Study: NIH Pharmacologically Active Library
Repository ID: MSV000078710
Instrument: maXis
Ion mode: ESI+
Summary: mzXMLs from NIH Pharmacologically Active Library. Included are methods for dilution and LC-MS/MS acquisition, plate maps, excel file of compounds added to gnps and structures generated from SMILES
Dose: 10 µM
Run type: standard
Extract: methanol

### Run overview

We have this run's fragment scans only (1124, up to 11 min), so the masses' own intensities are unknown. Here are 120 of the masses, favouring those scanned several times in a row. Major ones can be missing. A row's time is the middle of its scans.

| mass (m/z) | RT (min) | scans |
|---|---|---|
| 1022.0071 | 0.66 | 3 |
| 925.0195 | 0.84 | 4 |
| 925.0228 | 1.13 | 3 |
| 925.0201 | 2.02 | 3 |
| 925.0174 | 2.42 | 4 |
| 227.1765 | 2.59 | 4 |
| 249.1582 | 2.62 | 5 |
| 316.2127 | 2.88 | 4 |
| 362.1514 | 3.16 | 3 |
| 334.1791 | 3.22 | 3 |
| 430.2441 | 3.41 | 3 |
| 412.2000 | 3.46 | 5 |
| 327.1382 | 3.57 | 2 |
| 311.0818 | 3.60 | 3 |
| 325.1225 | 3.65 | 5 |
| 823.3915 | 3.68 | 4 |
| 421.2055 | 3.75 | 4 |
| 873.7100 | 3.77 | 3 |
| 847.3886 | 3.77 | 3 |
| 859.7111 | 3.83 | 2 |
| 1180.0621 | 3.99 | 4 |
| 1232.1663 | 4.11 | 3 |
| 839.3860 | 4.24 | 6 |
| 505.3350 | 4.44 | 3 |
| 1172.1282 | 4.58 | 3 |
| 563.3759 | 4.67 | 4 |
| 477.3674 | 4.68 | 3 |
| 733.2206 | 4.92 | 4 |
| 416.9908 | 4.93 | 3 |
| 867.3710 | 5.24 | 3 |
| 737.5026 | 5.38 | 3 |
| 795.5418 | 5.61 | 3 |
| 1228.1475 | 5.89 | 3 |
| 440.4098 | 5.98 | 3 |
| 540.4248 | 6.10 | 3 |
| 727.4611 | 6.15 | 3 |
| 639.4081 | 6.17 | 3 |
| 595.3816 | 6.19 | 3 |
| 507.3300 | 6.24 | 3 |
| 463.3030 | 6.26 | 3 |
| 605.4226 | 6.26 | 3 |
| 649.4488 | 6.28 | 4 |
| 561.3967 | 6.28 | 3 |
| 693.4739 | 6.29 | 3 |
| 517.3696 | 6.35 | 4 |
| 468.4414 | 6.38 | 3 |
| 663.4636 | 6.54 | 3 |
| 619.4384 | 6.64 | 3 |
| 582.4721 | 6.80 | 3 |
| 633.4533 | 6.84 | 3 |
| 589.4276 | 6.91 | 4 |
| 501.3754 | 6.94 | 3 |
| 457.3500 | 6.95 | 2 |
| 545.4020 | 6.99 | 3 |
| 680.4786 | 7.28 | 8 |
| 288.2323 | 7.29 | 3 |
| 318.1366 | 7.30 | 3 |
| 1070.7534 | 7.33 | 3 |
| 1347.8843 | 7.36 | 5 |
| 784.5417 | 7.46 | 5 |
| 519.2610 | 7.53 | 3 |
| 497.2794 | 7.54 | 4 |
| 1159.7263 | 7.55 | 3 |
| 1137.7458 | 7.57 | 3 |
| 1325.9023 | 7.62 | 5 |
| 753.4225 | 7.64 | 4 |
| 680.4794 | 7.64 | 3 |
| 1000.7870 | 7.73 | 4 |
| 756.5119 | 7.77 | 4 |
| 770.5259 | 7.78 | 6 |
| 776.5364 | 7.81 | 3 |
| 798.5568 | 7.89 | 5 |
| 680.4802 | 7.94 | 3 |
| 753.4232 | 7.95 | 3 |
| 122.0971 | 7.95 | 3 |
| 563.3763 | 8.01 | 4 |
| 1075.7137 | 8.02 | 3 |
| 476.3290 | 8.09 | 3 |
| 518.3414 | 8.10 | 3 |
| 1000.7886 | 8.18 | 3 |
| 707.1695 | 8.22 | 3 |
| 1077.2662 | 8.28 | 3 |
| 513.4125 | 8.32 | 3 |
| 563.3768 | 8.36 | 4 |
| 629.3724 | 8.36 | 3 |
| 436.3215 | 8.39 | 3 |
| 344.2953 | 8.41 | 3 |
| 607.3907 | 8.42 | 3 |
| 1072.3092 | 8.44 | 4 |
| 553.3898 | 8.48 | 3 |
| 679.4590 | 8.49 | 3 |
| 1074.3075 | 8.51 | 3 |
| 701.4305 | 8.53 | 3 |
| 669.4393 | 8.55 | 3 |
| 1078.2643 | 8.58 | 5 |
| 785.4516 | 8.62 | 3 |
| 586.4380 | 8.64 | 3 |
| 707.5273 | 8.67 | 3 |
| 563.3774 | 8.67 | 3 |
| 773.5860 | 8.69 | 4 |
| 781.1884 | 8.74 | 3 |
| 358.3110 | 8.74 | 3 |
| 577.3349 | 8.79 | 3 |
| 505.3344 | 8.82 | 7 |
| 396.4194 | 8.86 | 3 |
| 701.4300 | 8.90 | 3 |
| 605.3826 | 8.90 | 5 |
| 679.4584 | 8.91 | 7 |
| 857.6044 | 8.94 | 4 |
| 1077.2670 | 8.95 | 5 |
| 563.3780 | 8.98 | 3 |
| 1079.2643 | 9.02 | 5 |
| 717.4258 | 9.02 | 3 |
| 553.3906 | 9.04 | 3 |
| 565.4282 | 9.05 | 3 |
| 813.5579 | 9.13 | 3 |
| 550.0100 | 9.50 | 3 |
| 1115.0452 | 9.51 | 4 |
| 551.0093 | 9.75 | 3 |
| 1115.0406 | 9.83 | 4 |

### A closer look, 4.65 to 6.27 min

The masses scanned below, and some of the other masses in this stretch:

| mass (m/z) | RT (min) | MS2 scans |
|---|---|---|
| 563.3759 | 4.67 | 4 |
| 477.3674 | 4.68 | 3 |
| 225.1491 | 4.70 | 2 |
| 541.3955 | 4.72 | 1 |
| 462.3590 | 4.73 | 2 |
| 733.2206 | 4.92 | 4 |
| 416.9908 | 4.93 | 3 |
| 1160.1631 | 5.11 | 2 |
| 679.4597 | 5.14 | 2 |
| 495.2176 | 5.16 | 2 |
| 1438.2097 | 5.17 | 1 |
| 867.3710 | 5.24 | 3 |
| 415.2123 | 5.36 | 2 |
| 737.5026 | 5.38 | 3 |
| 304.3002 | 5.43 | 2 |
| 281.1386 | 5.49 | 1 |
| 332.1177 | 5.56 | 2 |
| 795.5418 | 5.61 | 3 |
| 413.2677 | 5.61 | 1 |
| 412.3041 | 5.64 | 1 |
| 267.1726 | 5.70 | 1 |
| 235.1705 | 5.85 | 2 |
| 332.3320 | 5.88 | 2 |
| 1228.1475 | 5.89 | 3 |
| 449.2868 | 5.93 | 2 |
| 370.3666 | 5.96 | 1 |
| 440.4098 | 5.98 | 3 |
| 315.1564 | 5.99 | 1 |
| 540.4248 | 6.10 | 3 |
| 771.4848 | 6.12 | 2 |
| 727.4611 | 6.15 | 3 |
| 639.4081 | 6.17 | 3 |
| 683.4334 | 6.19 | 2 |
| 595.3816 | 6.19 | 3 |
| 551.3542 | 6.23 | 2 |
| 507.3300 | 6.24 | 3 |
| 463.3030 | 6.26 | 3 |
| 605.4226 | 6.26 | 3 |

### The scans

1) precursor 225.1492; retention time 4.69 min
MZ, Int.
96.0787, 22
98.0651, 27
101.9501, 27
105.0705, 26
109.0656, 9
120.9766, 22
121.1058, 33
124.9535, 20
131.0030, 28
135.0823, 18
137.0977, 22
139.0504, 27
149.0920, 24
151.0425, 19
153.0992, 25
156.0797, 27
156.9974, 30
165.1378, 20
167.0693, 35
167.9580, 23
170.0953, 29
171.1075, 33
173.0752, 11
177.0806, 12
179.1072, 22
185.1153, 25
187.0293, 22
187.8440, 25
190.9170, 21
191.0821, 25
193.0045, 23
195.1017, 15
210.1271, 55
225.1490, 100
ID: Best ion formula, uncertain: C13H21O3+. Much of the strong signal is not assigned to this ion.

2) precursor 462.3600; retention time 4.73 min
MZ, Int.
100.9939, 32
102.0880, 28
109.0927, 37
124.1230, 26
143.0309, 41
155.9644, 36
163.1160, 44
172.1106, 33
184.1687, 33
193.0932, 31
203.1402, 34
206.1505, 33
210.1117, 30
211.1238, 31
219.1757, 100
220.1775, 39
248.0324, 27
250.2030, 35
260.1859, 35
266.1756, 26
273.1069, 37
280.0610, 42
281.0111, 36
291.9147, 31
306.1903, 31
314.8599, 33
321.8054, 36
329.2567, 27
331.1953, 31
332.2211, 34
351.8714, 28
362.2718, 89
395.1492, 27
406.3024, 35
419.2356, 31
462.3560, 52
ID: Best ion formula, uncertain: C28H48NO4+. A better scan would help confirm this. Much of the strong signal is not assigned to this ion.

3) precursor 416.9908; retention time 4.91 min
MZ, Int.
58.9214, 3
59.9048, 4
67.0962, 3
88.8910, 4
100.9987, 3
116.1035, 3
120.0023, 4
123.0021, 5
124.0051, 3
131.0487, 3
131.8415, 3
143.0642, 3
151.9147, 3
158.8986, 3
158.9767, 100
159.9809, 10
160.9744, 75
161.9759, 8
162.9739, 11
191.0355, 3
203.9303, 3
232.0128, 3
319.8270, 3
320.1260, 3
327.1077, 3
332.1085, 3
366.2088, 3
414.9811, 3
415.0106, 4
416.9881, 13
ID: Reads as inorganic or metal-containing ion. Confidence 0.80.

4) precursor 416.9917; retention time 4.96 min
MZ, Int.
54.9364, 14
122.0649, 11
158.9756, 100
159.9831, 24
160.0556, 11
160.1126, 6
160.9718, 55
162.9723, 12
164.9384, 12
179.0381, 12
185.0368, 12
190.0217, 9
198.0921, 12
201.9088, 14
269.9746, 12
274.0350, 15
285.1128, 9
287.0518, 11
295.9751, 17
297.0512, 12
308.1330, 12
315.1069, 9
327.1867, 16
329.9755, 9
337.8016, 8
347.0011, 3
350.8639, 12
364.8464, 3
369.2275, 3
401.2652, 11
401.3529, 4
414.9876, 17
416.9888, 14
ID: Reads as inorganic or metal-containing ion. A better scan would help confirm this. Confidence 0.78.

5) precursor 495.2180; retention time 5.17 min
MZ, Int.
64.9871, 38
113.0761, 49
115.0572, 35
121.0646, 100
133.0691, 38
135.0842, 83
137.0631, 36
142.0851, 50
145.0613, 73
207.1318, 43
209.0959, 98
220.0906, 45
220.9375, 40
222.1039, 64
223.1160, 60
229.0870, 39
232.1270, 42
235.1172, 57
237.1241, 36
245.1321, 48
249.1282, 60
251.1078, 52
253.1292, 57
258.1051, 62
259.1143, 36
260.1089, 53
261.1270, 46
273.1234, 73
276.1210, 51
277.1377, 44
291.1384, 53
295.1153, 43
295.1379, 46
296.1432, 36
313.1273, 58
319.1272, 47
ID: Tentatively fluocinonide, CC(=O)OCC(=O)C12OC(C)(C)OC1CC1C3CC(F)C4=CC(=O)C=CC4(C)C3(F)C(O)CC12C (C26H32F2O7, [M+H]+). Confidence 0.57.
Peak assignments:
  277.1377 C17H19F2O+
  253.1292 C10H21O7+
  237.1241 C17H17O+
  235.1172 C10H19O6+
  113.0761 C7H10F+
Possible structures for C26H32F2O7 [M+H]+ (probability):
  fluocinonide, CC(=O)OCC(=O)C12OC(C)(C)OC1CC1C3CC(F)C4=CC(=O)C=CC4(C)C3(F)C(O)CC12C 0.57
  not listed 0.43

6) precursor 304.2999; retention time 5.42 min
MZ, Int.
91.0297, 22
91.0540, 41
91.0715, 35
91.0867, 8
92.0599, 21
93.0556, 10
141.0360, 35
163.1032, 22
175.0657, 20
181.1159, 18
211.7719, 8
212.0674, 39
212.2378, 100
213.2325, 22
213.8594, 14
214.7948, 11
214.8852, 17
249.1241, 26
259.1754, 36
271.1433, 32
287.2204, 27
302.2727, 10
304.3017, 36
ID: The ion is C21H38N+. Much of the strong signal is not assigned to this ion.

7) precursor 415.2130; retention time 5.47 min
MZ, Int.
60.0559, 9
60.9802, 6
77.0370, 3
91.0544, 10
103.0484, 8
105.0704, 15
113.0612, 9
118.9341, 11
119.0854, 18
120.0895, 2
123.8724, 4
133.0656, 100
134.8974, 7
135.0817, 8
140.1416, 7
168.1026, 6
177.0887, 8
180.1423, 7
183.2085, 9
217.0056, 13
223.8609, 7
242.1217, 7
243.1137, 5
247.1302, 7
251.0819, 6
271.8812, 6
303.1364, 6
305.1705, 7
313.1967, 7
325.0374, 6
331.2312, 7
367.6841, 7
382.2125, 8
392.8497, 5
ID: Likely formula C22H32O6 ([M+Na]+, ion C22H32NaO6+). A better scan would help confirm this. Confidence 0.75.
Peak assignments:
  243.1137 C19H15+
  183.2085 C13H27+
  135.0817 C9H11O+
  133.0656 C9H9O+
  119.0854 C9H11+
  113.0612 C6H9O2+
  105.0704 C8H9+
  91.0544 C7H7+
Possible structures for C22H32O6 [M+Na]+ (probability):
  CC(=O)OCC(=CC(=O)O)CCC1C(C=O)=CC(O)C2C(C)(C)CCCC12C 0.24
  not listed 0.76

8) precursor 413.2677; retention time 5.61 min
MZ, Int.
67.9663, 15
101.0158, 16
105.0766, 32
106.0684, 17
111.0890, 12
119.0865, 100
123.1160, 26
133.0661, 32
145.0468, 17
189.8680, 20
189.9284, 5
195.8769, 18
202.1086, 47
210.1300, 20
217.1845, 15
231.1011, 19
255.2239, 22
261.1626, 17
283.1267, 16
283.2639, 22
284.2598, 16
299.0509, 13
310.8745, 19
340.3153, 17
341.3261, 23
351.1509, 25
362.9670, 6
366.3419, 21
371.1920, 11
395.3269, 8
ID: Best ion formula, uncertain: C24H38NaO4+. This ion alone may not settle the call. Much of the strong signal is not assigned to this ion.

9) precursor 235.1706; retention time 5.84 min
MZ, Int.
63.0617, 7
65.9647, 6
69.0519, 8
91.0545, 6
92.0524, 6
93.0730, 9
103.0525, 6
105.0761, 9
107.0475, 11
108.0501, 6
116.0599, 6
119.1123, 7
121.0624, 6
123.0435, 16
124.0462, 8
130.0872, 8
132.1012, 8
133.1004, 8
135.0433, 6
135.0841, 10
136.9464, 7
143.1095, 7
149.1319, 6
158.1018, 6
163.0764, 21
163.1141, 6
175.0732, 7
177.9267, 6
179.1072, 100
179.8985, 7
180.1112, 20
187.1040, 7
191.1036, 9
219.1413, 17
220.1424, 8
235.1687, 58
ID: Likely formula C15H22O2 ([M+H]+, ion C15H23O2+). Confidence 0.82.
Peak assignments:
  235.1687 precursor
  179.1072 C11H15O2+ loss of C4H8
  163.0764 C10H11O2+ loss of C5H12
  149.1319 C11H17+ loss of C4H6O2
  135.0433 C8H7O2+ loss of C7H16
  133.1004 C10H13+ loss of C5H10O2
  123.0435 C7H7O2+ loss of C8H16
  107.0475 C7H7O+ loss of C8H16O
  103.0525 C8H7+ loss of C7H16O2
  91.0545 C7H7+ loss of C8H16O2

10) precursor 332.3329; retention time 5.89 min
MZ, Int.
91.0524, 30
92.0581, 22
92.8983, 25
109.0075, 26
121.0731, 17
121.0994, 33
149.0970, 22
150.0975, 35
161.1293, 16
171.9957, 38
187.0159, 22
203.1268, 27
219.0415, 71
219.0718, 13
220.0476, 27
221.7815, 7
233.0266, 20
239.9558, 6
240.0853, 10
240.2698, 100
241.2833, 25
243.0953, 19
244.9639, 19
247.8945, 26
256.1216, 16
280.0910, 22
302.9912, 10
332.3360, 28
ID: Tentatively Benzyl-dimethyl-tetradecylammonium, CCCCCCCCCCCCCC[N+](C)(C)Cc1ccccc1 or a related isomer (C23H42N, [M]+). Much of the strong signal is not assigned to this ion.

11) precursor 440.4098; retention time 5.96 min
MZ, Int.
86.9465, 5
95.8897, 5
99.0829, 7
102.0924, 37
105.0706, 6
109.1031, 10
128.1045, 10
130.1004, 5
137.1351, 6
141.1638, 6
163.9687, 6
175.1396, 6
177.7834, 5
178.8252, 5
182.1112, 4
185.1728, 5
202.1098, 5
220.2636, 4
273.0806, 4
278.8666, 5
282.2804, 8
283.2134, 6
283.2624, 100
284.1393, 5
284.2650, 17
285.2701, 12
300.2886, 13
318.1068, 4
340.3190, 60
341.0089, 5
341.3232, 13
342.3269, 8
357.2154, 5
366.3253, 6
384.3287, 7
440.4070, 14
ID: Likely formula C27H53NO3 ([M+H]+, ion C27H54NO3+). Confidence 0.89. Likely class: Fatty Acyls.
Peak assignments:
  440.4070 precursor
  340.3190 C21H42NO2+ loss of C6H12O
  300.2886 C18H38NO2+ loss of C9H16O
  283.2624 C18H35O2+ loss of C9H19NO
  282.2804 C18H36NO+ loss of C9H18O2
  141.1638 C10H21+
  105.0706 C8H9+
  102.0924 C5H12NO+
Possible structures for C27H53NO3 [M+H]+ (probability):
  CCCCCCCCCCCCCCCC(=O)OCCN1C(C)(C)CC(O)CC1(C)C (in silico) 0.21
  not listed 0.79

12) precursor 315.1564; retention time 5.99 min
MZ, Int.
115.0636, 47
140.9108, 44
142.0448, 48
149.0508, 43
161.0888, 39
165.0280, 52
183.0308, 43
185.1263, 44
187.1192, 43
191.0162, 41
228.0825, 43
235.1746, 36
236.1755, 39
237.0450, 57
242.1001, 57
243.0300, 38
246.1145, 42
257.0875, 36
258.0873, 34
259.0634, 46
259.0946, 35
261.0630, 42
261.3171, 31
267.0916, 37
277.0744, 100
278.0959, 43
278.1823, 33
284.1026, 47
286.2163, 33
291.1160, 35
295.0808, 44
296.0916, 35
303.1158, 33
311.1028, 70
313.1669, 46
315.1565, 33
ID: Best ion formula, uncertain: C17H24NaO4+. This ion alone may not settle the call. Much of the strong signal is not assigned to this ion.

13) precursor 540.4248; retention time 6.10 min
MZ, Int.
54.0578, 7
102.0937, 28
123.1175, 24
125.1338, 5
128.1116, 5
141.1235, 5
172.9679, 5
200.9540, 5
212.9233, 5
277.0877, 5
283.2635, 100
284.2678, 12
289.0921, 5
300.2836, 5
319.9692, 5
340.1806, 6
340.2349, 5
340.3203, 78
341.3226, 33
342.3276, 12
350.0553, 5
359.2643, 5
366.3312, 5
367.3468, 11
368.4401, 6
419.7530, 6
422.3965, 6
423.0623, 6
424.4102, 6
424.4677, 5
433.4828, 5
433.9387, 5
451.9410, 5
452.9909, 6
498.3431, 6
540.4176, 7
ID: Likely formula C31H57NO6 ([M+H]+, ion C31H58NO6+). Confidence 0.77. Likely class: Fatty Acyls.
Peak assignments:
  424.4102 C27H54NO2+ loss of C4H4O4
  422.3965 C27H52NO2+ loss of C4H6O4
  340.3203 C21H42NO2+
  283.2635 C18H35O2+
  125.1338 C9H17+
  123.1175 C9H15+
Possible structures for C31H57NO6 [M+H]+ (probability):
  CCCCCCCCCCCCCCCC(=O)OCCN1C(C)(C)CC(OC(=O)CCC(=O)O)CC1(C)C (in silico) 0.23
  not listed 0.77

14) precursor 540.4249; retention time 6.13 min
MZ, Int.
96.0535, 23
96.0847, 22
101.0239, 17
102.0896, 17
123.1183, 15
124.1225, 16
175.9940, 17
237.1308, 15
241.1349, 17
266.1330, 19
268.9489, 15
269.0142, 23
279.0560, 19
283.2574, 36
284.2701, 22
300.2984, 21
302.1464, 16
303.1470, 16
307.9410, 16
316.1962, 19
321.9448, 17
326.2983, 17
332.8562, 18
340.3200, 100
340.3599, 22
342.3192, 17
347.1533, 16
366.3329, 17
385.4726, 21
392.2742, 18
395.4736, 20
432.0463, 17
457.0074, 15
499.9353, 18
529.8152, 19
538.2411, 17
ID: Best ion formula, uncertain: C31H58NO6+. A better scan would help confirm this. Much of the strong signal is not assigned to this ion.

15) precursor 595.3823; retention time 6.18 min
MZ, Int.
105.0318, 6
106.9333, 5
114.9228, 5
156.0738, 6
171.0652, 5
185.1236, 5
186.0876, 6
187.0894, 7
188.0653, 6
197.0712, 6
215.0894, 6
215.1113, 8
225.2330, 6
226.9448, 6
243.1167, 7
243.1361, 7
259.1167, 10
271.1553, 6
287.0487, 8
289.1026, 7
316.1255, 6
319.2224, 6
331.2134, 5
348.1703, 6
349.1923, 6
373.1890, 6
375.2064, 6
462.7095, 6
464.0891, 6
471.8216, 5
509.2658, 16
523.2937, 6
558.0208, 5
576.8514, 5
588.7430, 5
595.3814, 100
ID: Best ion formula, uncertain: C33H55O9+. A better scan would help confirm this.

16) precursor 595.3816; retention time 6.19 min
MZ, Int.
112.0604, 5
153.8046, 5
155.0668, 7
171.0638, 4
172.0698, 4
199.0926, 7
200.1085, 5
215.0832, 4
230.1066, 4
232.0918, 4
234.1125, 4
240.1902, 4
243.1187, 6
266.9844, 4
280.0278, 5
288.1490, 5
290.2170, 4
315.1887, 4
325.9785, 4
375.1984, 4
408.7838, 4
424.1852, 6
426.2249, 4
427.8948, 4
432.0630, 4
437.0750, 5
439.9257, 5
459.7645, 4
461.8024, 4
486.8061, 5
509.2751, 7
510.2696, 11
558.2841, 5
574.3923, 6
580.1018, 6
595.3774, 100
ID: Best ion formula, uncertain: C33H55O9+. A better scan would help confirm this.

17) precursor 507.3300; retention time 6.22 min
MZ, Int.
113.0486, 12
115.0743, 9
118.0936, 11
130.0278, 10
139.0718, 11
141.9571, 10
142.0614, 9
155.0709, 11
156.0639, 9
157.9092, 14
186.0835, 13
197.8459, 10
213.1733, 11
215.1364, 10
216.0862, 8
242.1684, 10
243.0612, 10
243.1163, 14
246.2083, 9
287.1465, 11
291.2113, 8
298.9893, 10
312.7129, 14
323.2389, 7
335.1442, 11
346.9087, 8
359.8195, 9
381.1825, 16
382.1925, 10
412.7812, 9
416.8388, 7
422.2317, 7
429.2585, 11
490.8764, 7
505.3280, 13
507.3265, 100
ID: Best ion formula, uncertain: C29H47O7+. A better scan would help confirm this.

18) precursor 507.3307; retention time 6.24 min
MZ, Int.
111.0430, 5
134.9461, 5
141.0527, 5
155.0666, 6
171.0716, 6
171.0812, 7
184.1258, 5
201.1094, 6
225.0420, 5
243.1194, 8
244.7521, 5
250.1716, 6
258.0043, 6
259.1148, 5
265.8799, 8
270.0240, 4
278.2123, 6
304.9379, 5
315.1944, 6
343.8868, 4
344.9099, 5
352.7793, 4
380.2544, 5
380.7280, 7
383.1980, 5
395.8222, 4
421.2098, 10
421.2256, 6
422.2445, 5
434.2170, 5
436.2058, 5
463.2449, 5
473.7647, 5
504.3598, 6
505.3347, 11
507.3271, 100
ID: Best ion formula, uncertain: C29H47O7+. A better scan would help confirm this.

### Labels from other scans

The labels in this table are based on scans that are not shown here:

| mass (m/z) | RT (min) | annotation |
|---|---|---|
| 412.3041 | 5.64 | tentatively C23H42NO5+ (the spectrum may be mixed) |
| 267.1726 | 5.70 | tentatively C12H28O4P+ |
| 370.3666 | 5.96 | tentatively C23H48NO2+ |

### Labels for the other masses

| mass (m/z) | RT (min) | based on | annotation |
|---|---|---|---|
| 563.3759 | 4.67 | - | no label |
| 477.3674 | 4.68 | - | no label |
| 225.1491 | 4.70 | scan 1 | tentatively C13H21O3+ (the spectrum may be mixed) |
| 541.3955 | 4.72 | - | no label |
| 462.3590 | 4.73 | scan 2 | tentatively C28H48NO4+ (the spectrum may be mixed) |
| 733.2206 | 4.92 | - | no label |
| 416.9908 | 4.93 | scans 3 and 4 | probably an inorganic or metal-containing ion |
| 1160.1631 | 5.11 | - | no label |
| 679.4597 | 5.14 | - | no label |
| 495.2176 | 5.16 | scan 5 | tentatively fluocinonide, C26H32F2O7 [M+H]+ |
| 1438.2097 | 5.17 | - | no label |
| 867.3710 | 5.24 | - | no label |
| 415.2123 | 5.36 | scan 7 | probably C22H32O6 [M+Na]+ |
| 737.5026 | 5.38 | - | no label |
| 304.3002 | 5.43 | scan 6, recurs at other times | probably C21H38N+ (the spectrum may be mixed) (perhaps background, or a peak's tail) |
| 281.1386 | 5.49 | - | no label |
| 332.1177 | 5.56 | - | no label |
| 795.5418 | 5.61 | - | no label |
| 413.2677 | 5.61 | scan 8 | tentatively C24H38NaO4+ (the spectrum may be mixed) |
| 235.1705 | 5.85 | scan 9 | probably C15H22O2 [M+H]+ |
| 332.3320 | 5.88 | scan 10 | tentatively Benzyl-dimethyl-tetradecylammonium or an isomer, C23H42N [M]+ (the spectrum may be mixed), usually a lab contaminant |
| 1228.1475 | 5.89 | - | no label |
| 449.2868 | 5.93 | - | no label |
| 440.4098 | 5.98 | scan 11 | probably C27H53NO3 [M+H]+ |
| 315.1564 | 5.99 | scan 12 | tentatively C17H24NaO4+ (the spectrum may be mixed) |
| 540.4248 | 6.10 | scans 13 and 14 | probably C31H57NO6 [M+H]+ |
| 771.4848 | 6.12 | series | probably an ethoxylated polymer, one of a series with steps of C2H4O |
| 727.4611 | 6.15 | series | probably an ethoxylated polymer, one of a series with steps of C2H4O |
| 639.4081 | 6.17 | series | probably an ethoxylated polymer, one of a series with steps of C2H4O |
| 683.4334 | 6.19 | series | probably an ethoxylated polymer, one of a series with steps of C2H4O |
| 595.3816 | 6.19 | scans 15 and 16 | tentatively C33H55O9+, in a PEG-type series, so probably a contaminant |
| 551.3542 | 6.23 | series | probably an ethoxylated polymer, one of a series with steps of C2H4O |
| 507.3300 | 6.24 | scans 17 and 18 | tentatively C29H47O7+, in a PEG-type series, so probably a contaminant |
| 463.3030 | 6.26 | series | probably an ethoxylated polymer, one of a series with steps of C2H4O |
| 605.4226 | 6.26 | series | probably an ethoxylated polymer, one of a series with steps of C2H4O |